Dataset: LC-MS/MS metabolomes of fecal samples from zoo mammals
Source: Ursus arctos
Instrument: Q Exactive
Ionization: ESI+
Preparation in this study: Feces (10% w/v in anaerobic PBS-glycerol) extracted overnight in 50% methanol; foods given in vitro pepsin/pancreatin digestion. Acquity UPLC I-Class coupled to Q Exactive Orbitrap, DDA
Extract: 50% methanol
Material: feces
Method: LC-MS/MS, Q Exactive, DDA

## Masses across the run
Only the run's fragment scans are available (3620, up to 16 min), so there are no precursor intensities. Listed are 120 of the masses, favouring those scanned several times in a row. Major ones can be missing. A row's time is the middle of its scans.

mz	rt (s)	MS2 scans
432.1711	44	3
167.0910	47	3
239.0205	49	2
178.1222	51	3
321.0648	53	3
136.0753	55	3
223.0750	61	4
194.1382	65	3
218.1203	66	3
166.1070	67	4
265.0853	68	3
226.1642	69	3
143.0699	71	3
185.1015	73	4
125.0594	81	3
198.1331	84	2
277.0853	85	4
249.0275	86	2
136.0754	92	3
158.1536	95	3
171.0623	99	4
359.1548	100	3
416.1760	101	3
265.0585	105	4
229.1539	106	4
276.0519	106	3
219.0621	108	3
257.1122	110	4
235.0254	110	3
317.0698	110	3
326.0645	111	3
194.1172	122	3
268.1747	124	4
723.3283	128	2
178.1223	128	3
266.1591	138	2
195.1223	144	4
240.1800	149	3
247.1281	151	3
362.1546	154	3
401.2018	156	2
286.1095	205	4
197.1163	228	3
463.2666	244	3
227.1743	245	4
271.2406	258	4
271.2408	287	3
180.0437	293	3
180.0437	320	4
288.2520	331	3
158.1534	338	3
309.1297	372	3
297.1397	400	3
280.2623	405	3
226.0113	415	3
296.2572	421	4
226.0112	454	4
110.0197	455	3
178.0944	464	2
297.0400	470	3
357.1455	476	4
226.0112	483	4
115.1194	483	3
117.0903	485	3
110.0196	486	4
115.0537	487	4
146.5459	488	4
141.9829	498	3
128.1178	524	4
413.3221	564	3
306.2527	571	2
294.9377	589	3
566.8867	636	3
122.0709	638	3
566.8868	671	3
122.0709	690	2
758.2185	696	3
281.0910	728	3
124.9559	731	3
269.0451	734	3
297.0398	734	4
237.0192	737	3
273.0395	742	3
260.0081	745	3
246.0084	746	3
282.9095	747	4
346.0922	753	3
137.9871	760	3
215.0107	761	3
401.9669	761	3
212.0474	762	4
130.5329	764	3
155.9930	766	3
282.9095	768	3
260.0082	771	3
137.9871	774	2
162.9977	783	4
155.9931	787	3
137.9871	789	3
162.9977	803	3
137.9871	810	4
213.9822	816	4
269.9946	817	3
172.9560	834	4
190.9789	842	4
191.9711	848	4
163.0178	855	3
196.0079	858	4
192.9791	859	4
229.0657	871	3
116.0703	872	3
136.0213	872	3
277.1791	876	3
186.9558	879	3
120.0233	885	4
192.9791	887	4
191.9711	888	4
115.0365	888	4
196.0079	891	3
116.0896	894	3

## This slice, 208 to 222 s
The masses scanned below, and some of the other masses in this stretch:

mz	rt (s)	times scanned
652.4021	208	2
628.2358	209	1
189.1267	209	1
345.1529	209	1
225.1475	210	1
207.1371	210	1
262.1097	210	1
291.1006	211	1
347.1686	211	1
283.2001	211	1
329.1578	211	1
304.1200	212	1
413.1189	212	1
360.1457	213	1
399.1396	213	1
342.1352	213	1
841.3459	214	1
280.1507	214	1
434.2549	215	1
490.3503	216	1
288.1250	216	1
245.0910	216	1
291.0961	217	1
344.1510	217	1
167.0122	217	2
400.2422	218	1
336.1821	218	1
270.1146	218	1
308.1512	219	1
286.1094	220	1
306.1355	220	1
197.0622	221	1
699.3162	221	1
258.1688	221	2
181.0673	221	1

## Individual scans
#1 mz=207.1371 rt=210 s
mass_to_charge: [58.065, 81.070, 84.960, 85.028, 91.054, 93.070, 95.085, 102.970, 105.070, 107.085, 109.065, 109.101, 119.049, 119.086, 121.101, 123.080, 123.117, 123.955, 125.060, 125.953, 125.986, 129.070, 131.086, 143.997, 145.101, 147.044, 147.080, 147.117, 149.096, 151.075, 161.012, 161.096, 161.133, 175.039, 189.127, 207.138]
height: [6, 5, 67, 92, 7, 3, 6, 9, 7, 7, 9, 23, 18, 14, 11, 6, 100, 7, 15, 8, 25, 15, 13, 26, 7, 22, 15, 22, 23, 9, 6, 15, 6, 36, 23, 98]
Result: Likely formula C13H18O2 ([M+H]+, ion C13H19O2+).
Assigned peaks:
- 81.070 C6H9+
- 85.028 C4H5O2+
- 91.054 C7H7+
- 95.085 C7H11+
- 105.070 C8H9+
- 107.085 C8H11+
- 109.065 C7H9O+
- 109.101 C8H13+
- 119.049 C8H7O+
- 119.086 C9H11+
- 121.101 C9H13+
- 123.080 C8H11O+
- 123.117 C9H15+
- 125.060 C7H9O2+
- 129.070 C10H9+
- 131.086 C10H11+
- 145.101 C11H13+
- 147.080 C10H11O+
- 147.117 C11H15+
- 149.096 C10H13O+
- 151.075 C9H11O2+
- 161.096 C11H13O+
- 161.133 C12H17+
- 189.127 C13H17O+
- 207.138 C13H19O2+ precursor

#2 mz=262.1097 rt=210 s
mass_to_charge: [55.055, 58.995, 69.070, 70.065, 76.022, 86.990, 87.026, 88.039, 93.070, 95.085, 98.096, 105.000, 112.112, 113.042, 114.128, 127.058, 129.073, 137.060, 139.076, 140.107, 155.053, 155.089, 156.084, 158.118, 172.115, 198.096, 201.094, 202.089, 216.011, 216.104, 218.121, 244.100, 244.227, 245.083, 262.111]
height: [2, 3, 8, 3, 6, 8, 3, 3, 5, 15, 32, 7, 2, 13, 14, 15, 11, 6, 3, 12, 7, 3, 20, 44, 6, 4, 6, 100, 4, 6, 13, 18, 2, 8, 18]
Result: Likely formula C11H19NO4S ([M+H]+, ion C11H20NO4S+). Likely class: Carboxylic acids and derivatives.
Candidates for C11H19NO4S [M+H]+, with the chance of each:
- CCCCCC1(CC(=O)O)NC(C(=O)O)CS1 (in silico) (0.13)
- none of these (0.87)
Assigned peaks:
- 69.070 C5H9+
- 76.022 C2H6NS+
- 86.990 C3H3OS+
- 93.070 C7H9+
- 95.085 C7H11+
- 98.096 C6H12N+
- 105.000 C3H5O2S+
- 113.042 C6H9S+
- 114.128 C7H16N+
- 127.058 C7H11S+
- 129.073 C7H13S+
- 137.060 C8H9O2+
- 140.107 C8H14NO+
- 155.053 C8H11OS+
- 156.084 C8H14NS+
- 158.118 C8H16NO2+
- 172.115 C9H18NS+
- 201.094 C10H17O2S+
- 202.089 C9H16NO2S+
- 216.104 C10H18NO2S+
- 218.121 C10H20NO2S+
- 244.100 C11H18NO3S+
- 245.083 C11H17O4S+
- 262.111 C11H20NO4S+ precursor

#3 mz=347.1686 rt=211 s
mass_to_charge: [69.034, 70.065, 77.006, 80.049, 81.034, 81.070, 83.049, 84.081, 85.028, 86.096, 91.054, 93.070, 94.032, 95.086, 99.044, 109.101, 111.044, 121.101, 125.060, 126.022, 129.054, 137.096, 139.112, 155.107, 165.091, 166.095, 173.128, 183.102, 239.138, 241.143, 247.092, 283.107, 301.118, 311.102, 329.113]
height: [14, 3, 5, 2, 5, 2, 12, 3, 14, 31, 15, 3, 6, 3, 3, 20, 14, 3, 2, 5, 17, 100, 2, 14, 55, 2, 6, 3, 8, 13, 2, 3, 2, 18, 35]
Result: Small ions: 173.128 C8H17N2O2+, 155.107 C9H15O2+, 137.096 C9H13O+, 129.054 C6H9O3+, 111.044 C6H7O2+, 109.101 C8H13+, 91.054 C7H7+, 86.096 C5H12N+, 85.028 C4H5O2+, 83.049 C5H7O+, 81.034 C5H5O+, 69.034 C4H5O+. Often a marker: 86.096 (leucine or isoleucine immonium); isomers are possible.

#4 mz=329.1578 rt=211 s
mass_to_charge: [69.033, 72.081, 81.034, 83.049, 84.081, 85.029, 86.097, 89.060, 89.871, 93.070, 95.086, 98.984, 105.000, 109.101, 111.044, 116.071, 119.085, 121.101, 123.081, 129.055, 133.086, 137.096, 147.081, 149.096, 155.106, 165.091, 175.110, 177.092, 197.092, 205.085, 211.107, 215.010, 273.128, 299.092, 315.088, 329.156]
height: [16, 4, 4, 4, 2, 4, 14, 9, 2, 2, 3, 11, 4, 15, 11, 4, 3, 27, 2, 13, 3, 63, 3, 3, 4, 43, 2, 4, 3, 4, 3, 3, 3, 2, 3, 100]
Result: Small ions: 155.106 C9H15O2+, 137.096 C9H13O+, 129.055 C6H9O3+, 121.101 C9H13+, 116.071 C5H10NO2+, 111.044 C6H7O2+, 109.101 C8H13+, 89.060 C4H9O2+, 86.097 C5H12N+, 85.029 C4H5O2+, 83.049 C5H7O+, 81.034 C5H5O+, 72.081 C4H10N+, 69.033 C4H5O+. Often a marker: 86.097 (leucine or isoleucine immonium); isomers are possible.

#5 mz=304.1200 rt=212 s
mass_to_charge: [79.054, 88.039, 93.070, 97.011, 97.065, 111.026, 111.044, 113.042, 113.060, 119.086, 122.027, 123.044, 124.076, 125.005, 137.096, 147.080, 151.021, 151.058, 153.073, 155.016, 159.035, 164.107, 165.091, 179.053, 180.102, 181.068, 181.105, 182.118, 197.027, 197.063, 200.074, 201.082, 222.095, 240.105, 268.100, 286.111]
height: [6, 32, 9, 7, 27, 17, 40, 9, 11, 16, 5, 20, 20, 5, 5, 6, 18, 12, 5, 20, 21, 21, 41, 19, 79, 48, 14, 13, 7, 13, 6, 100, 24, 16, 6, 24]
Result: Composition C13H22NO5S+; not identified further.
Assigned peaks:
- 79.054 C6H7+
- 88.039 C3H6NO2+
- 93.070 C7H9+
- 97.011 C5H5S+
- 97.065 C6H9O+
- 111.026 C6H7S+
- 111.044 C6H7O2+
- 113.042 C6H9S+
- 113.060 C6H9O2+
- 119.086 C9H11+
- 122.027 C3H8NO2S+
- 123.044 C7H7O2+
- 124.076 C7H10NO+
- 125.005 C6H5OS+
- 137.096 C9H13O+
- 147.080 C10H11O+
- 151.021 C8H7OS+
- 151.058 C9H11S+
- 153.073 C9H13S+
- 155.016 C7H7O2S+
- 164.107 C10H14NO+
- 165.091 C10H13O2+
- 179.053 C10H11OS+
- 180.102 C10H14NO2+
- 181.068 C10H13OS+
- 182.118 C10H16NO2+
- 197.063 C10H13O2S+
- 200.074 C9H14NO2S+
- 222.095 C12H16NOS+
- 240.105 C12H18NO2S+
- 268.100 C13H18NO3S+
- 286.111 C13H20NO4S+

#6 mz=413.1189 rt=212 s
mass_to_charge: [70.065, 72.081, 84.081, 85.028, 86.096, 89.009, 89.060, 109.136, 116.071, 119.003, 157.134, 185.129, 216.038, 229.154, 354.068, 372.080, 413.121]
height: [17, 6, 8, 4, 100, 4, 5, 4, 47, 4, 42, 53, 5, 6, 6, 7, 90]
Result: Small ions: 157.134 C8H17N2O+, 116.071 C5H10NO2+, 86.096 C5H12N+, 84.081 C5H10N+, 72.081 C4H10N+, 70.065 C4H8N+. Often a marker: 86.096 (leucine or isoleucine immonium), 70.065 (proline immonium); isomers are possible. Ranked ion formulas (unconfirmed): C17H21N2O10+, score 0.19; C18H17N6O6+, score 0.18.

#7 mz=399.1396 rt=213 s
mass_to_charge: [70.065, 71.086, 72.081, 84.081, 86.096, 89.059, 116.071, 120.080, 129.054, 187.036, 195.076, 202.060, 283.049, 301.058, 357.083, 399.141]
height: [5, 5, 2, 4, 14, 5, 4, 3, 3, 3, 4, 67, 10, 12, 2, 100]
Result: Small ions: 116.071 C5H10NO2+, 89.059 C4H9O2+, 86.096 C5H12N+, 84.081 C5H10N+, 71.086 C5H11+, 70.065 C4H8N+. Often a marker: 86.096 (leucine or isoleucine immonium); isomers are possible.

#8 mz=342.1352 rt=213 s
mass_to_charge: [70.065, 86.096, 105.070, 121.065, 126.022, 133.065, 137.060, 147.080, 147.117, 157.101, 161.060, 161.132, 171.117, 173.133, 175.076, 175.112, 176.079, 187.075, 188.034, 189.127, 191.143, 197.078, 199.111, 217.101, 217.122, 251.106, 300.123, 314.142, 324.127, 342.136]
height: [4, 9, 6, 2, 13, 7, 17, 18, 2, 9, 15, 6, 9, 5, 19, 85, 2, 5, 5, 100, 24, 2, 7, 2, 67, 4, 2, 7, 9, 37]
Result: Composition C16H24NO5S+; not identified further.
Assigned peaks:
- 86.096 C5H12N+
- 105.070 C8H9+
- 126.022 C2H8NO3S+
- 133.065 C9H9O+
- 137.060 C8H9O2+
- 147.080 C10H11O+
- 157.101 C12H13+
- 161.060 C10H9O2+
- 161.132 C12H17+
- 171.117 C13H15+
- 173.133 C13H17+
- 175.076 C11H11O2+
- 175.112 C12H15O+
- 187.075 C12H11O2+
- 188.034 C10H6NO3+
- 189.127 C13H17O+
- 191.143 C13H19O+
- 199.111 C14H15O+
- 217.122 C14H17O2+
- 314.142 C15H24NO4S+
- 324.127 C16H22NO4S+
- 342.136 C16H24NO5S+ precursor

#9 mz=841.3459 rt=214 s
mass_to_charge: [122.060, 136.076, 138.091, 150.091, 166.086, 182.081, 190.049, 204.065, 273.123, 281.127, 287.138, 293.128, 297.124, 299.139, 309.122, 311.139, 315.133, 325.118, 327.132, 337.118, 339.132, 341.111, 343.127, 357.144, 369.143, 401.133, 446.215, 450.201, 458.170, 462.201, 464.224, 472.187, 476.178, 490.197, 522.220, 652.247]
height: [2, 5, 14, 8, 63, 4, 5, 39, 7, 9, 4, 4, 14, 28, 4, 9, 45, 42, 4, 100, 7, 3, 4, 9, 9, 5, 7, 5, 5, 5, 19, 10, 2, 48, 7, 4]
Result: Small ions: 150.091 C9H12NO+, 138.091 C8H12NO+.

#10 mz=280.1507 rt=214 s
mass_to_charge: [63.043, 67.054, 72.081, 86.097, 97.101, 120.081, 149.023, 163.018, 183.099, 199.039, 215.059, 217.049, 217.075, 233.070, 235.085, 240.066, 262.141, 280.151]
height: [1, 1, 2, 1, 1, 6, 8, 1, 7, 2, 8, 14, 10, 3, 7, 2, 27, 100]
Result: Ion formula probably C13H23NNaO4+.

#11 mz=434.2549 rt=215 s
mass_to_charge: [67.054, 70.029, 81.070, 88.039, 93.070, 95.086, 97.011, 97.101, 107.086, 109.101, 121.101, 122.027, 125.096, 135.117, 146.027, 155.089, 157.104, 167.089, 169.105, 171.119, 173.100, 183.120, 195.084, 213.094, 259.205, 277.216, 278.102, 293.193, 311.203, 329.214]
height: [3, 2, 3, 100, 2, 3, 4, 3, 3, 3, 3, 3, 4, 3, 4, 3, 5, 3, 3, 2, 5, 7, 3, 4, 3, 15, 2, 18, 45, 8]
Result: Ranked ion formulas (unconfirmed): C21H40NO6S+, score 0.83. Assuming C21H40NO6S+: fragments: 329.214 C18H33O3S+, 311.203 C18H31O2S+, 293.193 C18H29OS+, 277.216 C18H29O2+, 183.120 C11H19S+, 173.100 C9H17OS+, 157.104 C9H17S+, 146.027 C5H8NO2S+, 125.096 C8H13O+, 88.039 C3H6NO2+.

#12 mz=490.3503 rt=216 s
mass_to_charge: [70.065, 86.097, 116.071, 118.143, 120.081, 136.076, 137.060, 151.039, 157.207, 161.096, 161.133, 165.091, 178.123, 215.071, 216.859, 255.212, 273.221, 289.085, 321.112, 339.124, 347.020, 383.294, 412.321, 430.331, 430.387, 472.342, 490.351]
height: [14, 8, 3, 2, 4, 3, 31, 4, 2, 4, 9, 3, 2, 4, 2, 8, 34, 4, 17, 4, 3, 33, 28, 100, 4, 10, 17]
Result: Composition C29H48NO5+; not identified further. Likely class: Steroids and steroid derivatives.
Assigned peaks:
- 70.065 C4H8N+
- 86.097 C5H12N+
- 120.081 C8H10N+
- 137.060 C8H9O2+
- 151.039 C8H7O3+
- 161.133 C12H17+
- 215.071 C13H11O3+
- 255.212 C19H27+
- 273.221 C19H29O+
- 383.294 C26H39O2+
- 412.321 C27H42NO2+
- 430.331 C27H44NO3+
- 472.342 C29H46NO4+
- 490.351 C29H48NO5+ precursor

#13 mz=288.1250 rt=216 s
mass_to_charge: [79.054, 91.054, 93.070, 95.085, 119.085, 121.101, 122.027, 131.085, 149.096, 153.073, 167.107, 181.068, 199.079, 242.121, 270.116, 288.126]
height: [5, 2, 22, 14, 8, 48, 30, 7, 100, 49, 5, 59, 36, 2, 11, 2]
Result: Composition C13H22NO4S+; not identified further.
Assigned peaks:
- 79.054 C6H7+
- 93.070 C7H9+
- 95.085 C7H11+
- 119.085 C9H11+
- 121.101 C9H13+
- 122.027 C3H8NO2S+
- 131.085 C10H11+
- 149.096 C10H13O+
- 153.073 C9H13S+
- 167.107 C10H15O2+
- 181.068 C10H13OS+
- 199.079 C10H15O2S+
- 270.116 C13H20NO3S+
- 288.126 C13H22NO4S+ precursor

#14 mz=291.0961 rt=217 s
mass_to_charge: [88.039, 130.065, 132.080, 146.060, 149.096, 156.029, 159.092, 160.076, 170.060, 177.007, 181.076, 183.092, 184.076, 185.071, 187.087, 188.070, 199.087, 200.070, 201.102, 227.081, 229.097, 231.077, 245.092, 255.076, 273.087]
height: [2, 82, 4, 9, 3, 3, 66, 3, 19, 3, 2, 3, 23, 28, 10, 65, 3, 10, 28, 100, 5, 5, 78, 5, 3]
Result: [M+H]+ of C14H14N2O5; best candidate, uncertain: Malonyltryptophan, O=C(O)CC(=O)NC(Cc1c[nH]c2ccccc12)C(=O)O. Likely class: Carboxylic acids and derivatives.
Candidates for C14H14N2O5 [M+H]+, with the chance of each:
- Malonyltryptophan, O=C(O)CC(=O)NC(Cc1c[nH]c2ccccc12)C(=O)O (0.68)
- none of these (0.32)
Assigned peaks:
- 130.065 C9H8N+
- 146.060 C9H8NO+
- 159.092 C10H11N2+
- 170.060 C11H8NO+
- 184.076 C12H10NO+
- 185.071 C11H9N2O+
- 187.087 C11H11N2O+
- 188.070 C11H10NO2+
- 200.070 C12H10NO2+
- 201.102 C12H13N2O+
- 227.081 C13H11N2O2+
- 229.097 C13H13N2O2+
- 231.077 C12H11N2O3+
- 245.092 C13H13N2O3+
- 255.076 C14H11N2O3+

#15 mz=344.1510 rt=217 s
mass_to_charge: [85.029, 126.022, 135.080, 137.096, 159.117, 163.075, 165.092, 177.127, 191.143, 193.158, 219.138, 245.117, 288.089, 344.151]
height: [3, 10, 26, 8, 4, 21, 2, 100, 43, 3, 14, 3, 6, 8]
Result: Ion formula probably C16H26NO5S+.
Assigned peaks:
- 126.022 C2H8NO3S+
- 135.080 C9H11O+
- 137.096 C9H13O+
- 163.075 C10H11O2+
- 177.127 C12H17O+
- 191.143 C13H19O+
- 219.138 C14H19O2+
- 288.089 C12H18NO5S+
- 344.151 C16H26NO5S+ precursor

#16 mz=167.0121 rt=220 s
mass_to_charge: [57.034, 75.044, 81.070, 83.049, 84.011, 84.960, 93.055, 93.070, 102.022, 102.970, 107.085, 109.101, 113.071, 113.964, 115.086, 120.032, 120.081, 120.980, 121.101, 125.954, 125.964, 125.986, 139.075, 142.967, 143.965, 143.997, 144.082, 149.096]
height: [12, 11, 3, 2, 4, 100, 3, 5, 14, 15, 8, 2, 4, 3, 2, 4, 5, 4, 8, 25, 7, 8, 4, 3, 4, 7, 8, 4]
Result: Likely calcium adduct ion: CaC5H7N2O2+.

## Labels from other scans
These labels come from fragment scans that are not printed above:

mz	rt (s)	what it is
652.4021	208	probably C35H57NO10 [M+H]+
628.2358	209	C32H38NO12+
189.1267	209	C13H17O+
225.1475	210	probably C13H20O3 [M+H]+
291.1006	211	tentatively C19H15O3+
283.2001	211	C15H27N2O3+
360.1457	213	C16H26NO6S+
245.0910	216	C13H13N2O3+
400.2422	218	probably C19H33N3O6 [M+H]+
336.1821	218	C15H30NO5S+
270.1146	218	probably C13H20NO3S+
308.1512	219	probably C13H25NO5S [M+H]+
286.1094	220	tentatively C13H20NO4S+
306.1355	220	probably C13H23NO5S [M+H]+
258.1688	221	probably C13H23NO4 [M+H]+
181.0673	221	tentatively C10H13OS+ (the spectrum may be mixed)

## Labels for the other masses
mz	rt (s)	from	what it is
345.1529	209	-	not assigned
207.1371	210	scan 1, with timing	probably [M+H-H2O]+ of the molecule that gives 225.1475 (C13H20O3)
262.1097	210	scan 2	probably C11H19NO4S [M+H]+
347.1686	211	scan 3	not assigned
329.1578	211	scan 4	not assigned
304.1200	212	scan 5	C13H22NO5S+
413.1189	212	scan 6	not assigned
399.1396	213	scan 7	not assigned
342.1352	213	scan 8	C16H24NO5S+
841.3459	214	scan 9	not assigned
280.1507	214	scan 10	tentatively C13H23NNaO4+
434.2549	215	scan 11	not assigned
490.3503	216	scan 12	C29H48NO5+
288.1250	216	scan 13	C13H22NO4S+
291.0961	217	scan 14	tentatively Malonyltryptophan, C14H14N2O5 [M+H]+
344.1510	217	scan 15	tentatively C16H26NO5S+
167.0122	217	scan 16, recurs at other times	probably a calcium adduct ion (perhaps background, or a peak's tail)
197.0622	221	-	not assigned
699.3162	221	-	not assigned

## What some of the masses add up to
- At 210 s, 2 masses probably come from one molecule, C13H20O3: 225.1475 [M+H]+ and 207.1371 [M+H-H2O]+.